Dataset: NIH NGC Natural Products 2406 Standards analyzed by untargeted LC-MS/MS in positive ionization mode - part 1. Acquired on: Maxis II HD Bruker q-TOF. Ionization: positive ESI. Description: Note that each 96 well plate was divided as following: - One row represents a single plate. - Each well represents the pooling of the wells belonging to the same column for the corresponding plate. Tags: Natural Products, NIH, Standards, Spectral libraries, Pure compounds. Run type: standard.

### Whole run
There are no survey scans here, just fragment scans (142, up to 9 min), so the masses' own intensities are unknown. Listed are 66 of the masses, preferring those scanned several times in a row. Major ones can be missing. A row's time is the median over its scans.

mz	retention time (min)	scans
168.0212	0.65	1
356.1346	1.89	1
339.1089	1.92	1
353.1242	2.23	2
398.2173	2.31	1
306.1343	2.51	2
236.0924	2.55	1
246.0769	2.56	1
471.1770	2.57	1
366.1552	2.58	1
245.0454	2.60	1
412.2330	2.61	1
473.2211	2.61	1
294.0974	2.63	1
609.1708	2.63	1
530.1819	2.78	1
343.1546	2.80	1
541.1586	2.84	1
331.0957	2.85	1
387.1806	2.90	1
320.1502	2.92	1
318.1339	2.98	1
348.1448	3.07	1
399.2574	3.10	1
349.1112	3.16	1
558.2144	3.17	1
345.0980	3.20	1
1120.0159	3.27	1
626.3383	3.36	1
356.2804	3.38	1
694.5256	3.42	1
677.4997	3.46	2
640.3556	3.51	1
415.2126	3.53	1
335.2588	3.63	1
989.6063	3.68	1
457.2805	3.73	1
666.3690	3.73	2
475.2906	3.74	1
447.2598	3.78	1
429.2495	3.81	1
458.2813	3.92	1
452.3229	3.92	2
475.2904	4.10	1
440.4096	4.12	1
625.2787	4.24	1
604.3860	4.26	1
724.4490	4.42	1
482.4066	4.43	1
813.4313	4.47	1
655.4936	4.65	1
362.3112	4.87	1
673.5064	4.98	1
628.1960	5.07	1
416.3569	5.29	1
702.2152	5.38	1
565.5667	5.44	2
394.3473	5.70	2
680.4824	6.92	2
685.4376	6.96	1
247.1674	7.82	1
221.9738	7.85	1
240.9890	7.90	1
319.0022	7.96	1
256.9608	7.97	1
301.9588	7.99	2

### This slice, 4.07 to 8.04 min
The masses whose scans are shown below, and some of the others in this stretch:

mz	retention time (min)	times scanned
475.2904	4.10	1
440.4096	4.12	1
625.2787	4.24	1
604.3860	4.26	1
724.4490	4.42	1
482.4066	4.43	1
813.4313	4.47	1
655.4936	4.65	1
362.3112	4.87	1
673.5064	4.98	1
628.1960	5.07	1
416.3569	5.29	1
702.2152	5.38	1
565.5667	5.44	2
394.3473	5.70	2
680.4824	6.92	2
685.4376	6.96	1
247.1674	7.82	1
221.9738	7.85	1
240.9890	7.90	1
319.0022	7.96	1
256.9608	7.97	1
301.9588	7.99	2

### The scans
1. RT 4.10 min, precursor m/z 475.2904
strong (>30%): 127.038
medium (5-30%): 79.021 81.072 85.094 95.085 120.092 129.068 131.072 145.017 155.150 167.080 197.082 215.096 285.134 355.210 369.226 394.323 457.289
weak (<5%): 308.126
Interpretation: Ion C24H43O9+, likely [M+H]+ of C24H42O9; structure open. (p = 0.80). Class: Saccharolipids. This scan alone may not settle the call.
Possible structures for C24H42O9 [M+H]+ (probability):
CCCCCCCCCC(=O)OC1C(OC(=O)C(C)C)C(O)OC(CO)C1OC(=O)C(C)C (0.10)
CC(C)CCCCCCC(=O)OC1C(OC(=O)C(C)C)C(O)OC(CO)C1OC(=O)C(C)C (0.03)
other (0.87)
Peak formulas, by exact mass:
369.226: C20H33O6+ loss of C4H10O3
355.210: C19H31O6+ loss of C5H12O3
285.134: C14H21O6+ loss of C10H22O3
197.082: C10H13O4+
131.072: C6H11O3+
127.038: C6H7O3+
95.085: C7H11+

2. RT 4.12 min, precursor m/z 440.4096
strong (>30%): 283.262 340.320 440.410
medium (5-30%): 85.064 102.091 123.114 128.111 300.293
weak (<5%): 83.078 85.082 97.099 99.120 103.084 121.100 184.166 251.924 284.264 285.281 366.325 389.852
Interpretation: Ion C27H54NO3+, likely [M+H]+ of C27H53NO3; structure open. (p = 0.83).
Possible structures for C27H53NO3 [M+H]+ (probability):
CCCCCCCCCCCCCCCC(=O)OCCN1C(C)(C)CC(O)CC1(C)C (in silico) (0.22)
other (0.78)
Peak formulas, by exact mass:
440.410: precursor
340.320: C21H42NO2+ loss of C6H12O
300.293: C18H38NO2+ loss of C9H16O
285.281: C18H37O2+ loss of C9H17NO
283.262: C18H35O2+ loss of C9H19NO
121.100: C9H13+
102.091: C5H12NO+
85.064: C5H9O+

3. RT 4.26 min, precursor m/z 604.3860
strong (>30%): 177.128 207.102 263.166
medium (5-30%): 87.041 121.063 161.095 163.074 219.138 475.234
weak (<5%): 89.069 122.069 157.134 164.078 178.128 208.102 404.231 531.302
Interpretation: Likely Cc1cc(CCC(=O)OCCOCCOCCOC(=O)CCc2cc(C)c(O)c(C(C)(C)C)c2)cc(C(C)(C)C)c1O (C34H50O8, [M+NH4]+). (p = 0.82). Class: Benzene and substituted derivatives.
Possible structures for C34H50O8 [M+NH4]+ (probability):
Cc1cc(CCC(=O)OCCOCCOCCOC(=O)CCc2cc(C)c(O)c(C(C)(C)C)c2)cc(C(C)(C)C)c1O (0.82)
other (0.18)
Peak formulas, by exact mass:
475.234: C26H35O8+ loss of C8H19N
263.166: C16H23O3+ (*CCOC(=O)CCc1cc(C)c(O)c(C(C)(C)C)c1)
219.138: C14H19O2+ (*C(=O)CCc1cc(C)c(O)c(C(C)(C)C)c1)
207.102: C12H15O3+
177.128: C12H17O+ (*Cc1cc(C)c(O)c(C(C)(C)C)c1)
163.074: C10H11O2+
161.095: C11H13O+

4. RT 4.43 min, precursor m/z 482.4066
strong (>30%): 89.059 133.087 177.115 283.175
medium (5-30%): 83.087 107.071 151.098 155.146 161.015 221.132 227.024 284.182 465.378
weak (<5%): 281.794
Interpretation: The ion is C25H56NO7+. (p = 0.93).
Peak formulas, by exact mass:
465.378: C25H53O7+ loss of NH3
283.175: C12H27O7+ loss of C13H29N
151.098: C6H15O4+
107.071: C4H11O3+
83.087: C6H11+

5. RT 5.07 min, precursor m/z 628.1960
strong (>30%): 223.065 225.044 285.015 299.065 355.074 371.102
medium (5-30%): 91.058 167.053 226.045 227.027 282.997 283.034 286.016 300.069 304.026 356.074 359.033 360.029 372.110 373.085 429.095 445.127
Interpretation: Likely siloxane background ion. (p = 0.95)

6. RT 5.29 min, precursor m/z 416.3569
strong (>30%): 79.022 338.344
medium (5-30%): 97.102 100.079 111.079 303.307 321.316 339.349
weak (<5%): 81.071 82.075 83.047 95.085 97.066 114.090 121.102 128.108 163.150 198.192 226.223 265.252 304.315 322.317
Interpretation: Best ion formula, uncertain: C27H46NO2+. This scan alone may not settle the call. Much of the strong signal is not assigned to this ion.

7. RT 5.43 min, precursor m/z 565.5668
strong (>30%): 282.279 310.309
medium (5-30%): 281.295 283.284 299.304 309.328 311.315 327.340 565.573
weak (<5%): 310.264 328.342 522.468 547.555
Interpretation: [M+H]+ of C36H72N2O2; probably N-[2-(hexadecanoylamino)ethyl]octadecanamide, CCCCCCCCCCCCCCCCCC(=O)NCCNC(=O)CCCCCCCCCCCCCCC or a near isomer. (p = 0.73). Class: Fatty Acyls.
Peak formulas, by exact mass:
565.573: precursor
327.340: C20H43N2O+
310.309: C20H40NO+
309.328: C20H41N2+
299.304: C18H39N2O+
282.279: C18H36NO+
281.295: C18H37N2+

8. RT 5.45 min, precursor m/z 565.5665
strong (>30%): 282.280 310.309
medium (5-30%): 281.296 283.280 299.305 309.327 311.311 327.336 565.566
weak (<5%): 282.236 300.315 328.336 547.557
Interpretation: [M+H]+ of C36H72N2O2; probably N-[2-(hexadecanoylamino)ethyl]octadecanamide, CCCCCCCCCCCCCCCCCC(=O)NCCNC(=O)CCCCCCCCCCCCCCC or a near isomer. (p = 0.73). Class: Fatty Acyls.
Peak formulas, by exact mass:
565.566: precursor
327.336: C20H43N2O+
310.309: C20H40NO+
309.327: C20H41N2+
299.305: C18H39N2O+
282.280: C18H36NO+
281.296: C18H37N2+

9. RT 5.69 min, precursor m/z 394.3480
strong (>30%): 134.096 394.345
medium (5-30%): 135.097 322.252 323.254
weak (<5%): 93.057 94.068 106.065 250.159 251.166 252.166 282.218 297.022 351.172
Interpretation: [M+H]+ of C28H43N; best candidate, uncertain: DODPA, CC(C)(C)CC(C)(C)c1ccc(Nc2ccc(C(C)(C)CC(C)(C)C)cc2)cc1. (p = 0.68). Class: Benzene and substituted derivatives.
Possible structures for C28H43N [M+H]+ (probability):
DODPA, CC(C)(C)CC(C)(C)c1ccc(Nc2ccc(C(C)(C)CC(C)(C)C)cc2)cc1 (0.68)
CCCCCC(C)(C)c1ccc(Nc2ccc(C(C)(C)CCCCC)cc2)cc1 (0.12)
CCC(C)(C)C(C)(C)c1ccc(Nc2ccc(C(C)(C)C(C)(C)CC)cc2)cc1 (0.04)
other (0.16)
Peak formulas, by exact mass:
394.345: precursor
322.252: C23H32N+ loss of C5H12
134.096: C9H12N+
106.065: C7H8N+

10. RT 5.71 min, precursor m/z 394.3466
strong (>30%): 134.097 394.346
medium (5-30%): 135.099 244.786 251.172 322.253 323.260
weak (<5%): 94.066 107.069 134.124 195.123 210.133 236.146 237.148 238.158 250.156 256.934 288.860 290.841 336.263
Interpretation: [M+H]+ of C28H43N; best candidate, uncertain: DODPA, CC(C)(C)CC(C)(C)c1ccc(Nc2ccc(C(C)(C)CC(C)(C)C)cc2)cc1. (p = 0.52). Class: Benzene and substituted derivatives. This scan alone may not settle the call.
Possible structures for C28H43N [M+H]+ (probability):
DODPA, CC(C)(C)CC(C)(C)c1ccc(Nc2ccc(C(C)(C)CC(C)(C)C)cc2)cc1 (0.52)
CCC(C)(C)C(C)(C)c1ccc(Nc2ccc(C(C)(C)C(C)(C)CC)cc2)cc1 (0.04)
CCCCCC(C)(C)c1ccc(Nc2ccc(C(C)(C)CCCCC)cc2)cc1 (0.03)
other (0.41)
Peak formulas, by exact mass:
394.346: precursor
322.253: C23H32N+ loss of C5H12
238.158: C17H20N+ loss of C11H24
134.097: C9H12N+
94.066: C6H8N+

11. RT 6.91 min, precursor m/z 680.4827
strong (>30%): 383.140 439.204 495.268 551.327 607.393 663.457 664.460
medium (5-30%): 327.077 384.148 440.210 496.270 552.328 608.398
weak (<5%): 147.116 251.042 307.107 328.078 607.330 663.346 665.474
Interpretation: Likely Tris(2,4-di-tert-butylphenyl)phosphate, CC(C)(C)c1ccc(OP(=O)(Oc2ccc(C(C)(C)C)cc2C(C)(C)C)Oc2ccc(C(C)(C)C)cc2C(C)(C)C)c(C(C)(C)C)c1 (C42H63O4P, [M+NH4]+). (p = 0.84). Class: Organic phosphoric acids and derivatives.
Possible structures for C42H63O4P [M+NH4]+ (probability):
Tris(2,4-di-tert-butylphenyl)phosphate, CC(C)(C)c1ccc(OP(=O)(Oc2ccc(C(C)(C)C)cc2C(C)(C)C)Oc2ccc(C(C)(C)C)cc2C(C)(C)C)c(C(C)(C)C)c1 (0.84)
other (0.16)
Peak formulas, by exact mass:
663.457: C42H64O4P+ loss of NH3
607.393: C38H56O4P+ loss of C4H11N
551.327: C34H48O4P+ loss of C8H19N
495.268: C30H40O4P+ loss of C12H27N
439.204: C26H32O4P+
383.140: C22H24O4P+
307.107: C16H20O4P+
147.116: C11H15+

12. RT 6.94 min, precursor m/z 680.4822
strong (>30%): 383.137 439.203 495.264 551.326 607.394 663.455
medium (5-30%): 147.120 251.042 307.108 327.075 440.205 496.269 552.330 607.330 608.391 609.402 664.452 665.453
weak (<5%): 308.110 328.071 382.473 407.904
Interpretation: The ion is C42H67NO4P+. (p = 0.94). Class: Organic phosphoric acids and derivatives.
Peak formulas, by exact mass:
664.452: C41H63NO4P+ loss of CH4
663.455: C42H64O4P+ loss of NH3
609.402: C38H58O4P+ loss of C4H9N
608.391: C37H55NO4P+ loss of C5H12
607.394: C38H56O4P+ loss of C4H11N
551.326: C34H48O4P+ loss of C8H19N
495.264: C30H40O4P+ loss of C12H27N
439.203: C26H32O4P+
383.137: C22H24O4P+
327.075: C18H16O4P+
307.108: C16H20O4P+

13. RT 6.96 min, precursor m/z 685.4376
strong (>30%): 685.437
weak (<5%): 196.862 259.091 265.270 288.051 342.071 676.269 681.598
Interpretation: Appears at about the same time as scan 11, and together they fit one molecule, C42H63O4P, as [M+NH4]+ there and [M+Na]+ here. The ion is then C42H63NaO4P+.

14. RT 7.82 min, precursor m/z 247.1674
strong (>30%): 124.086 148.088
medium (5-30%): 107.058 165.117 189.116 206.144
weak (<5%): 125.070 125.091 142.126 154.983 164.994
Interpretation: Best ion formula, uncertain: C12H19N6+. (p = 0.74).
Peak formulas, by exact mass:
189.116: C10H13N4+ loss of C2H6N2
148.088: C8H10N3+ loss of C4H9N3
124.086: C6H10N3+ loss of C6H9N3

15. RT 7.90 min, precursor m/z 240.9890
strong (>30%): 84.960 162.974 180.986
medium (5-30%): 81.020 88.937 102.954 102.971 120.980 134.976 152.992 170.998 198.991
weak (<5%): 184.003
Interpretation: Likely inorganic or metal-containing ion. (p = 0.80)

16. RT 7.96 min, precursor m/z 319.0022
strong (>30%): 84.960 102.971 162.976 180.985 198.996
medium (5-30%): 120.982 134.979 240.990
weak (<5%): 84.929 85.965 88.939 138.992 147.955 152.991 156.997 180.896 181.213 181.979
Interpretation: Likely inorganic or metal-containing ion. (p = 0.80)

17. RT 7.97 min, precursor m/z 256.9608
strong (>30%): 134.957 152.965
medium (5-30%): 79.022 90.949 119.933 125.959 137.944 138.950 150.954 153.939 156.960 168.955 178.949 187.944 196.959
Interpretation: Likely inorganic or metal-containing ion. (p = 0.80)

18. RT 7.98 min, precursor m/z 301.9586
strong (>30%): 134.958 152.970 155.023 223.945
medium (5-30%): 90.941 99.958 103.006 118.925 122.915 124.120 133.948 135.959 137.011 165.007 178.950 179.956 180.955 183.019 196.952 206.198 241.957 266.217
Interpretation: Likely inorganic or metal-containing ion. This scan alone may not settle the call. (p = 0.74)

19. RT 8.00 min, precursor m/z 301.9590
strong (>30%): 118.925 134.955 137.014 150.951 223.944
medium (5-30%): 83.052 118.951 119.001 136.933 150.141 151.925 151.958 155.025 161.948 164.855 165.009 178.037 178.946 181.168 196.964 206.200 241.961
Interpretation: Likely inorganic or metal-containing ion. This scan alone may not settle the call. (p = 0.76)

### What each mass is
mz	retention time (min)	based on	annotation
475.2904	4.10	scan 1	probably C24H42O9 [M+H]+
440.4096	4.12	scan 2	probably C27H53NO3 [M+H]+
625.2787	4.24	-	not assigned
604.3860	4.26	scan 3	likely Cc1cc(CCC(=O)OCCOCCOCCOC(=O)CCc2cc(C)c(O)c(C(C)(C)C)c2)cc(C(C)(C)C)c1O, C34H50O8 [M+NH4]+, usually a lab contaminant
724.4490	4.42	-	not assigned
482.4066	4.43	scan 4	C25H56NO7+
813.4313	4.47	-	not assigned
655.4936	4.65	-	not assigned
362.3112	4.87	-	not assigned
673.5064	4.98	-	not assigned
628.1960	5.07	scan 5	probably a siloxane background ion
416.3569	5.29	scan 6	tentatively C27H46NO2+ (the spectrum may be mixed)
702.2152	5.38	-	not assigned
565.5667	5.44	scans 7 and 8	likely N-[2-(hexadecanoylamino)ethyl]octadecanamide or an isomer, C36H72N2O2 [M+H]+, usually a lab contaminant
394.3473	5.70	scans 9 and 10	tentatively DODPA, C28H43N [M+H]+, usually a lab contaminant
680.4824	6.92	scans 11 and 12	likely Tris(2,4-di-tert-butylphenyl)phosphate, C42H63O4P [M+NH4]+, usually a lab contaminant
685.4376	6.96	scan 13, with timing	probably [M+Na]+ of the molecule that gives 680.4824 (likely Tris(2,4-di-tert-butylphenyl)phosphate), usually a lab contaminant
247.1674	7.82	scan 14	tentatively C12H19N6+
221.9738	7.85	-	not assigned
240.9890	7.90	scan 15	probably an inorganic or metal-containing ion
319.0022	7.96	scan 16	probably an inorganic or metal-containing ion
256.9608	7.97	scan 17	probably an inorganic or metal-containing ion
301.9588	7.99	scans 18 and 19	probably an inorganic or metal-containing ion

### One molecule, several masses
- At 6.92 min, 2 masses probably come from one molecule, likely Tris(2,4-di-tert-butylphenyl)phosphate (C42H63O4P), usually a lab contaminant: 680.4824 [M+NH4]+ and 685.4376 [M+Na]+.